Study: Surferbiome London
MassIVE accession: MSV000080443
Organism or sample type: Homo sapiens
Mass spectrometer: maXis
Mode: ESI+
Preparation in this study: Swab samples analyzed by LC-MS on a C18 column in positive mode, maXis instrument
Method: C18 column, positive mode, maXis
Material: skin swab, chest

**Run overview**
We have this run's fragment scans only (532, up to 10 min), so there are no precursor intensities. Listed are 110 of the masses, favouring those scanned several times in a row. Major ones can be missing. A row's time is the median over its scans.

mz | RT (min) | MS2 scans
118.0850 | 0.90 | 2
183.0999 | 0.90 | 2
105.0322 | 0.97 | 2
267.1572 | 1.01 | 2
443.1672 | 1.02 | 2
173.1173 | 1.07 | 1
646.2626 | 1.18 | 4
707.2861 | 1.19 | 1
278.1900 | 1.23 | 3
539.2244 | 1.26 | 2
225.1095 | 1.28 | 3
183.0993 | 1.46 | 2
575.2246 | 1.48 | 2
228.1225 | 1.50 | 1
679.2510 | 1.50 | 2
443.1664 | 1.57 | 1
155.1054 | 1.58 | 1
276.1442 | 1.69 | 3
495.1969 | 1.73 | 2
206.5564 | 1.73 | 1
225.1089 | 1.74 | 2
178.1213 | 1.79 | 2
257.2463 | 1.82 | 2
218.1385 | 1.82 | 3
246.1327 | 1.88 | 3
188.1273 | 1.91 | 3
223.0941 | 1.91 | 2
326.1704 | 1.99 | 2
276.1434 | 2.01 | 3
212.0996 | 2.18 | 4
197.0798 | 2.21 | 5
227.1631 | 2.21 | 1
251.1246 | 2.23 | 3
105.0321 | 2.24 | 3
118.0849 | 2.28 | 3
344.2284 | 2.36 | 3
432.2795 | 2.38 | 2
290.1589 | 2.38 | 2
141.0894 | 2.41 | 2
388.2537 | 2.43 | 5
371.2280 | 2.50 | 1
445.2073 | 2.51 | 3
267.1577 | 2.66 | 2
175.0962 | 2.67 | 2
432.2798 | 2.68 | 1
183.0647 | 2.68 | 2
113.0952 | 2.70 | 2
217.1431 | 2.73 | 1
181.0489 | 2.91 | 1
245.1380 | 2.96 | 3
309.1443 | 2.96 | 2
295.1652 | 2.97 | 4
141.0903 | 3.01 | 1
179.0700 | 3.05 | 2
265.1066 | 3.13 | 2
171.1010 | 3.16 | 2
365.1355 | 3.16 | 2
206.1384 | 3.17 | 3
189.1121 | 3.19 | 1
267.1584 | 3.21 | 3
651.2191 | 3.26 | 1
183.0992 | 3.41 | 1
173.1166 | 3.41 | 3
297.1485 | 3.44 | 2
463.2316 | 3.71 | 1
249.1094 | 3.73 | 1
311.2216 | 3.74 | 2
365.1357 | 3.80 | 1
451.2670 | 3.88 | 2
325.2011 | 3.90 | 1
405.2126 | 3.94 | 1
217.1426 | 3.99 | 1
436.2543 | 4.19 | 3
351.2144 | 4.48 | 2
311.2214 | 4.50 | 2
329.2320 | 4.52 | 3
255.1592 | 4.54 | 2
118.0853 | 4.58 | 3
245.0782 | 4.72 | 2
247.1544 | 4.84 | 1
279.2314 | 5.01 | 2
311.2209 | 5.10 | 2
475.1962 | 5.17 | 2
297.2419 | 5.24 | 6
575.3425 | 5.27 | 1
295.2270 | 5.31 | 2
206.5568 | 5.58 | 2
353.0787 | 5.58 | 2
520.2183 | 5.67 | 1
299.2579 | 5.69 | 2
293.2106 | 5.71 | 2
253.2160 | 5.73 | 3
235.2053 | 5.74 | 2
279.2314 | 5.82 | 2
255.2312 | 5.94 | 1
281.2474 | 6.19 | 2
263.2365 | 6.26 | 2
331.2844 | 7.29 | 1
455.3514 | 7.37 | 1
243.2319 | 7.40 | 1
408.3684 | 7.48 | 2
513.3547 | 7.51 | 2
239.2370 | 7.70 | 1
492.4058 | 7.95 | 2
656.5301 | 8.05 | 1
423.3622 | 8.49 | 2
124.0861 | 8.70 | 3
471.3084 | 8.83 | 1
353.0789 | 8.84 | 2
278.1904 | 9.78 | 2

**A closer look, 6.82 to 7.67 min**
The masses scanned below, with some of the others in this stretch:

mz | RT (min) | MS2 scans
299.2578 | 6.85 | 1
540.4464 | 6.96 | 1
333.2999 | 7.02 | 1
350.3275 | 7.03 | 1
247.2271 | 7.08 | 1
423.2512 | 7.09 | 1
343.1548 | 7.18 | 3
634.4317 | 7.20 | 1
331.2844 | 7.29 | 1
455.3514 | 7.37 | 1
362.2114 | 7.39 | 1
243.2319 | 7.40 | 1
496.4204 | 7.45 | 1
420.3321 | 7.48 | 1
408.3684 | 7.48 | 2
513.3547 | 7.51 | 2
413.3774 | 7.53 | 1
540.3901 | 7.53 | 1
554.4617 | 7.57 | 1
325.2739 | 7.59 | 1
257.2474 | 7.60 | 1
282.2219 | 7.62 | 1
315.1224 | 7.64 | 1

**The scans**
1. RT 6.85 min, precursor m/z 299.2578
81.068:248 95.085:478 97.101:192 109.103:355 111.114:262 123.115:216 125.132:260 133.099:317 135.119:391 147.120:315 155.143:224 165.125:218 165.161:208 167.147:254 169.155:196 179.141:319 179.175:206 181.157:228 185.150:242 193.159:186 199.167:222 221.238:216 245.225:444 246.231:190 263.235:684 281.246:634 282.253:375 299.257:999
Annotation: The ion is C18H35O3+.

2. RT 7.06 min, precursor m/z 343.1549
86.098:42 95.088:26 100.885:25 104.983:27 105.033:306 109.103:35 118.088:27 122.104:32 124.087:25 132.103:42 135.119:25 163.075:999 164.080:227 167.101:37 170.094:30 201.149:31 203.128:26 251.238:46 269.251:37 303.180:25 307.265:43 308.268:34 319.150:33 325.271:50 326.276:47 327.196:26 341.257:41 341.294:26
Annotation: [M+H]+ of C20H22O5; a weak lead is Di(propylene glycol) dibenzoate, CC(COCC(C)OC(=O)c1ccccc1)OC(=O)c1ccccc1 or something close to it. This scan alone may not settle the call.
Structure candidates for C20H22O5 [M+H]+, most likely first:
Di(propylene glycol) dibenzoate, CC(COCC(C)OC(=O)c1ccccc1)OC(=O)c1ccccc1 39%
3-(3-benzoyloxypropoxy)propyl benzoate, O=C(OCCCOCCCOC(=O)c1ccccc1)c1ccccc1 5%
2-(2-benzoyloxypropoxy)propyl benzoate, CC(COC(=O)c1ccccc1)OCC(C)OC(=O)c1ccccc1 5%
not listed 51%
Assigned peaks:
163.075: C10H11O2+
105.033: C7H5O+

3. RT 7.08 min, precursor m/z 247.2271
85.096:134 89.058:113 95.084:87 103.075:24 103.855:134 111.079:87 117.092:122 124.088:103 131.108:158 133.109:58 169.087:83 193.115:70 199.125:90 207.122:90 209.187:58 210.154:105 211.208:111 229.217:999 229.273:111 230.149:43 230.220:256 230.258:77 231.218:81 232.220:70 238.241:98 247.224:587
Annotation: Tentative composition C14H31O3+. This ion alone may not settle the call.

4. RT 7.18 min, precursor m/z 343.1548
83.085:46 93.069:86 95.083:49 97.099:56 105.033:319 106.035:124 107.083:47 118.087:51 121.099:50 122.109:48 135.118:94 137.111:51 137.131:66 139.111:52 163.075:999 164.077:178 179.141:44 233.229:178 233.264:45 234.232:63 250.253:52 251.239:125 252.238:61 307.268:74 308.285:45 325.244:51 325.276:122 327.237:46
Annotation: [M+H]+ of C20H22O5; probably Di(propylene glycol) dibenzoate, CC(COCC(C)OC(=O)c1ccccc1)OC(=O)c1ccccc1 or a near isomer. Likely class: Benzene and substituted derivatives.
Structure candidates for C20H22O5 [M+H]+, most likely first:
Di(propylene glycol) dibenzoate, CC(COCC(C)OC(=O)c1ccccc1)OC(=O)c1ccccc1 43%
2-(2-benzoyloxypropoxy)propyl benzoate, CC(COC(=O)c1ccccc1)OCC(C)OC(=O)c1ccccc1 6%
3-(3-benzoyloxypropoxy)propyl benzoate, O=C(OCCCOCCCOC(=O)c1ccccc1)c1ccccc1 6%
not listed 45%
Assigned peaks:
179.141: C12H19O+
163.075: C10H11O2+
139.111: C9H15O+
137.131: C10H17+
105.033: C7H5O+
93.069: C7H9+
83.085: C6H11+

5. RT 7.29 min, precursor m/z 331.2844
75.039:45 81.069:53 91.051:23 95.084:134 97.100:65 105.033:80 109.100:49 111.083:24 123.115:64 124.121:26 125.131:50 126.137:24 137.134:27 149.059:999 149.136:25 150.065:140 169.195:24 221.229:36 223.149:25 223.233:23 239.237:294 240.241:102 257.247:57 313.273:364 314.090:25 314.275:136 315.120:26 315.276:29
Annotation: The ion is C19H39O4+.

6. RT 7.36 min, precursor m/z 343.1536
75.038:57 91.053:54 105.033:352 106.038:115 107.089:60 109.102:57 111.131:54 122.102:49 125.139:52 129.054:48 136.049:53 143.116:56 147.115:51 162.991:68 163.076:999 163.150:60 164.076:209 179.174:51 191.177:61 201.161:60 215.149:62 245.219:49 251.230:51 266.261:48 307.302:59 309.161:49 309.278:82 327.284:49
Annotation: The ion is C20H23O5+.

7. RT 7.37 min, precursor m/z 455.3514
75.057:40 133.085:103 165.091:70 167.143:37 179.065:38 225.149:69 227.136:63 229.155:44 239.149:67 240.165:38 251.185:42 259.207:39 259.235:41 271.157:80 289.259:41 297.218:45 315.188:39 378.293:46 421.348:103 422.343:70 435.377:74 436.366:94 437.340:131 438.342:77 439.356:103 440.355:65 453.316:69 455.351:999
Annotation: The ion is C30H47O3+.

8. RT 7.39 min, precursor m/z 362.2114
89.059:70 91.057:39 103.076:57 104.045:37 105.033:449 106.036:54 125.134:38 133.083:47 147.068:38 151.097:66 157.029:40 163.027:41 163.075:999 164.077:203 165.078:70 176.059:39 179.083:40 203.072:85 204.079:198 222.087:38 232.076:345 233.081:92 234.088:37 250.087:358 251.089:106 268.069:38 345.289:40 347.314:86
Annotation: [M+H]+ of C24H27NO2, probably Octocrylene, CCCCC(CC)COC(=O)C(C#N)=C(c1ccccc1)c1ccccc1. Likely class: Benzene and substituted derivatives.
Structure candidates for C24H27NO2 [M+H]+, most likely first:
Octocrylene, CCCCC(CC)COC(=O)C(C#N)=C(c1ccccc1)c1ccccc1 84%
octan-2-yl 2-cyano-3,3-diphenylprop-2-enoate, CCCCCCC(C)OC(=O)C(C#N)=C(c1ccccc1)c1ccccc1 5%
not listed 11%
Assigned peaks:
250.087: C16H12NO2+
232.076: C16H10NO+
204.079: C15H10N+
163.075: C10H11O2+
105.033: C7H5O+

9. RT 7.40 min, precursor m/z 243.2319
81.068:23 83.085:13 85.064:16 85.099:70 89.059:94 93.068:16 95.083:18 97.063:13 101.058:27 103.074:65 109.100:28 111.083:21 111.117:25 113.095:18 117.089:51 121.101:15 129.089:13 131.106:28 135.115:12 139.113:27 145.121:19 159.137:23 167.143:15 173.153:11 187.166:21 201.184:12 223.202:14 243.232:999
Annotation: The ion is C15H31O2+. This scan alone may not settle the call.

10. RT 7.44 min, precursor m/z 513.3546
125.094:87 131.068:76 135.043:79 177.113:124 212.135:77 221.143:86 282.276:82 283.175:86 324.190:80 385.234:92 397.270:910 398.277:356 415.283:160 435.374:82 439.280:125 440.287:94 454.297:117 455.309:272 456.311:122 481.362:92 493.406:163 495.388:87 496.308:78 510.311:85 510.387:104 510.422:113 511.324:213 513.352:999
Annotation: Tentative composition C30H50NaO5+. This scan alone may not settle the call.
Structure candidates for C30H50O5 [M+Na]+, most likely first:
Cycloastragenol, CC(C)(O)C1CCC(C)(C2C(O)CC3(C)C4CC(O)C5C(C)(C)C(O)CCC56CC46CCC23C)O1 17%
not listed 83%
Assigned peaks:
513.352: C30H50NaO5+ (precursor)
455.309: C27H44NaO4+ loss of C3H6O
440.287: C26H41NaO4+•
439.280: C26H40NaO4+ loss of C4H10O
415.283: C26H39O4+
398.277: C24H39NaO3+•
397.270: C24H38NaO3+
385.234: C22H34NaO4+
135.043: C8H7O2+
125.094: C6H14NaO+

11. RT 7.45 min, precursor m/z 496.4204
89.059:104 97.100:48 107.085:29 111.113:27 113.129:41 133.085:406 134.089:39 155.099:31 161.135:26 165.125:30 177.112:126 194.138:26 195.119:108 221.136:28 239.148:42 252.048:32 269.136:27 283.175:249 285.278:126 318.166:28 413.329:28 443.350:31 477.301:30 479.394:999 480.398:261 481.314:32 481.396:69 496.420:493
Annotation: [M+NH4]+ of C26H54O7; a weak lead is 3,6,9,12,15,18-Hexaoxadotriacontan-1-ol, CCCCCCCCCCCCCCOCCOCCOCCOCCOCCOCCO or something close to it. Likely class: Organooxygen compounds.
Structure candidates for C26H54O7 [M+NH4]+, most likely first:
3,6,9,12,15,18-Hexaoxadotriacontan-1-ol, CCCCCCCCCCCCCCOCCOCCOCCOCCOCCOCCO 38%
not listed 62%
Assigned peaks:
496.420: C26H58NO7+ (precursor)
479.394: C26H55O7+ loss of NH3
283.175: C12H27O7+
239.148: C10H23O6+

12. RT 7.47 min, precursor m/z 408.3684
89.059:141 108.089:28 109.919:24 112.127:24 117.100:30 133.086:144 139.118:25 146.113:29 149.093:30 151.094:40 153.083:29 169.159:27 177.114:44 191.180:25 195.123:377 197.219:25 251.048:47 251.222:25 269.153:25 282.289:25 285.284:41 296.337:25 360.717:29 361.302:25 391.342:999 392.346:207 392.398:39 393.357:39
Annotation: Tentative composition C22H50NO5+. This scan alone may not settle the call.
Structure candidates for C22H46O5 [M+NH4]+, most likely first:
2-[2-[2-(2-tetradecoxyethoxy)ethoxy]ethoxy]ethanol, CCCCCCCCCCCCCCOCCOCCOCCOCCO 24%
not listed 76%
Assigned peaks:
391.342: C22H47O5+ loss of NH3
195.123: C8H19O5+

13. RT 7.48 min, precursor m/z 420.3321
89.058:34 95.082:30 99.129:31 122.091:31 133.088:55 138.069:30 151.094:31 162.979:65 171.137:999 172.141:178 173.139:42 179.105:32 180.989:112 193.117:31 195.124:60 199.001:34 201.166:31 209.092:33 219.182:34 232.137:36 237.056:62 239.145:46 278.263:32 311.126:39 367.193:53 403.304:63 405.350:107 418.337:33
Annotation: Tentative composition C22H46NO6+.
Assigned peaks:
403.304: C22H43O6+ loss of NH3
171.137: C10H19O2+

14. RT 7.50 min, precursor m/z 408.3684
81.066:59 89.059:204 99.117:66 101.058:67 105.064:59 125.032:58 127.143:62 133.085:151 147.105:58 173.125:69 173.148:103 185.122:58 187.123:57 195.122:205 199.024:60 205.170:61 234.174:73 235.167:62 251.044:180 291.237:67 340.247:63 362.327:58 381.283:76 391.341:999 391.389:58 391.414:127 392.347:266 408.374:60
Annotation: Ion C22H50NO5+, likely [M+NH4]+ of C22H46O5; structure open.
Structure candidates for C22H46O5 [M+NH4]+, most likely first:
2-[2-[2-(2-tetradecoxyethoxy)ethoxy]ethoxy]ethanol, CCCCCCCCCCCCCCOCCOCCOCCOCCO 38%
not listed 62%
Assigned peaks:
391.341: C22H47O5+ loss of NH3
362.327: C20H44NO4+ loss of C2H6O
195.122: C8H19O5+
99.117: C7H15+

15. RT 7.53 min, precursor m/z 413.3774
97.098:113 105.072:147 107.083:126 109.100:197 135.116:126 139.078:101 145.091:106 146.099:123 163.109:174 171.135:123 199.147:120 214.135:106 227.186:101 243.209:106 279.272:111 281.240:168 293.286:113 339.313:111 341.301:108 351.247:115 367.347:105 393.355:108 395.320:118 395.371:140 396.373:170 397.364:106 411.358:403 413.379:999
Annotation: Tentative composition C29H49O+.

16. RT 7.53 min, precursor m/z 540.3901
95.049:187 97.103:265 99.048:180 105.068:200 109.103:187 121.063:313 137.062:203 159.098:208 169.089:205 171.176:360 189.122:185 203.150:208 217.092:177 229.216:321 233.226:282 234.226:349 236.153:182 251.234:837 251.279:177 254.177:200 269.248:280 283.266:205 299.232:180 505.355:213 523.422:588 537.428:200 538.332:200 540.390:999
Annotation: Tentative composition C30H54NO7+. Much of the strong signal is not assigned to this ion.

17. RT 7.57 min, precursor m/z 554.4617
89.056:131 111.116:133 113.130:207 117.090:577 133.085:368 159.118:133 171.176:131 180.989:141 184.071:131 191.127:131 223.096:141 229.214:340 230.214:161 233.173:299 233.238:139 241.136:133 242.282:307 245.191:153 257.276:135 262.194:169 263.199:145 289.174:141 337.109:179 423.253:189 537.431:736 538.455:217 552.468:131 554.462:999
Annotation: Neutral losses: NH3 to 537.431. Fragments with one fitting formula: 111.116 C8H15+.

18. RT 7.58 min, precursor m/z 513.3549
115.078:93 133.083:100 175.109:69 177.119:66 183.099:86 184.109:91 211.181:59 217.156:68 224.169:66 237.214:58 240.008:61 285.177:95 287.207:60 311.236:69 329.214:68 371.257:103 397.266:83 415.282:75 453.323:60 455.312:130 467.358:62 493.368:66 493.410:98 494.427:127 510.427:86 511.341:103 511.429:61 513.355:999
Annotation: Tentative composition C30H50NaO5+.

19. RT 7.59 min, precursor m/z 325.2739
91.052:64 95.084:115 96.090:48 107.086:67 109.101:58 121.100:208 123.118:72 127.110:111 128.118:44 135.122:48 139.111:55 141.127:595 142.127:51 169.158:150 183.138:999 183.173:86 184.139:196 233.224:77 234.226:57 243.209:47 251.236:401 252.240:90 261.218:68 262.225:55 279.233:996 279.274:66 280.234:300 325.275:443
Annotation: Ion C20H37O3+, likely [M+H]+ of C20H36O3; structure open.
Assigned peaks:
325.275: C20H37O3+ (precursor)
251.236: C17H31O+ loss of C3H6O2
243.209: C18H27+
233.224: C17H29+ loss of C3H8O3
183.173: C12H23O+
183.138: C11H19O2+
169.158: C11H21O+
141.127: C9H17O+
139.111: C9H15O+
127.110: C8H15O+
121.100: C9H13+
109.101: C8H13+
107.086: C8H11+
95.084: C7H11+

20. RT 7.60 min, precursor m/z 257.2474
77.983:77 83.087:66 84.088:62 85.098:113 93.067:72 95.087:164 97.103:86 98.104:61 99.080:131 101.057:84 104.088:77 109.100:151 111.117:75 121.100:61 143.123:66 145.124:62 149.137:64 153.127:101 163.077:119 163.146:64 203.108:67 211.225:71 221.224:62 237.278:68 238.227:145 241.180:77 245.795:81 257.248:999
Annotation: Tentative composition C16H33O2+.

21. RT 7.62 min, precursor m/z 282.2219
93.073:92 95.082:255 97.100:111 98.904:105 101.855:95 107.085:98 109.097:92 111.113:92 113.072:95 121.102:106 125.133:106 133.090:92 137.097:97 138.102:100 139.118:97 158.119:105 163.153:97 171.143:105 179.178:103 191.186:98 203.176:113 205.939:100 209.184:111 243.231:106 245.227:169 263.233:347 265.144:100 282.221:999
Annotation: Fragments with one fitting formula: 107.085 C8H11+, 97.100 C7H13+.

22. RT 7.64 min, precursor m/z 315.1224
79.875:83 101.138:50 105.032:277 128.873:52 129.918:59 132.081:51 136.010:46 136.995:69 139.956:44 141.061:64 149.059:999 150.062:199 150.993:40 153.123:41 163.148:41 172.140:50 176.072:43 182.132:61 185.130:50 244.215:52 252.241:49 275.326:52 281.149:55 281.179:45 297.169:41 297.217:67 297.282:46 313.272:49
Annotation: Tentatively Diethylene glycol dibenzoate, O=C(OCCOCCOC(=O)c1ccccc1)c1ccccc1 (C18H18O5, [M+H]+).
Structure candidates for C18H18O5 [M+H]+, most likely first:
Diethylene glycol dibenzoate, O=C(OCCOCCOC(=O)c1ccccc1)c1ccccc1 61%
not listed 39%
Assigned peaks:
149.059: C9H9O2+
105.032: C7H5O+

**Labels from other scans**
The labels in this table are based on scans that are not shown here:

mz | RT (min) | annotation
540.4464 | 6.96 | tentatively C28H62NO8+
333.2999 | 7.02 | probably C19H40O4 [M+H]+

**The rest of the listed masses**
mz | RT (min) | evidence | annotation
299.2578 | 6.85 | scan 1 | probably C18H35O3+
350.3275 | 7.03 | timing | probably [M+NH4]+ of the molecule that gives 333.2999 (C19H40O4)
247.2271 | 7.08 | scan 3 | tentatively C14H31O3+
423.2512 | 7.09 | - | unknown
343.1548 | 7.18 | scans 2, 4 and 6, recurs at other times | likely Di(propylene glycol) dibenzoate or an isomer, C20H22O5 [M+H]+, usually a lab contaminant (perhaps background, or a peak's tail)
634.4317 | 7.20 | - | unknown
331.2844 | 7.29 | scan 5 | probably C19H39O4+
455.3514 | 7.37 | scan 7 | probably C30H47O3+
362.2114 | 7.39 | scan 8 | likely Octocrylene, C24H27NO2 [M+H]+, usually a lab contaminant
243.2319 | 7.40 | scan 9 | probably C15H31O2+
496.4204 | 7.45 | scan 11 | tentatively 3,6,9,12,15,18-Hexaoxadotriacontan-1-ol or an isomer, C26H54O7 [M+NH4]+, usually a lab contaminant
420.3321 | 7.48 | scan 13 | tentatively C22H46NO6+
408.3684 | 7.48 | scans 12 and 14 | probably C22H46O5 [M+NH4]+
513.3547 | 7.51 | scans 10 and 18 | tentatively C30H50NaO5+
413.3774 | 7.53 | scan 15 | tentatively C29H49O+
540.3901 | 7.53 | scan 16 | tentatively C30H54NO7+ (the spectrum may be mixed)
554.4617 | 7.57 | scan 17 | unknown
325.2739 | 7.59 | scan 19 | probably C20H36O3 [M+H]+
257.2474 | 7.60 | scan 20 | tentatively C16H33O2+
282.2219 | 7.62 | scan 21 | unknown
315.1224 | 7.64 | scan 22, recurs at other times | tentatively Diethylene glycol dibenzoate, C18H18O5 [M+H]+, usually a lab contaminant (perhaps background, or a peak's tail)

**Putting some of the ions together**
- At 7.02 min, 2 masses probably come from one molecule, C19H40O4: 333.2999 [M+H]+ and 350.3275 [M+NH4]+.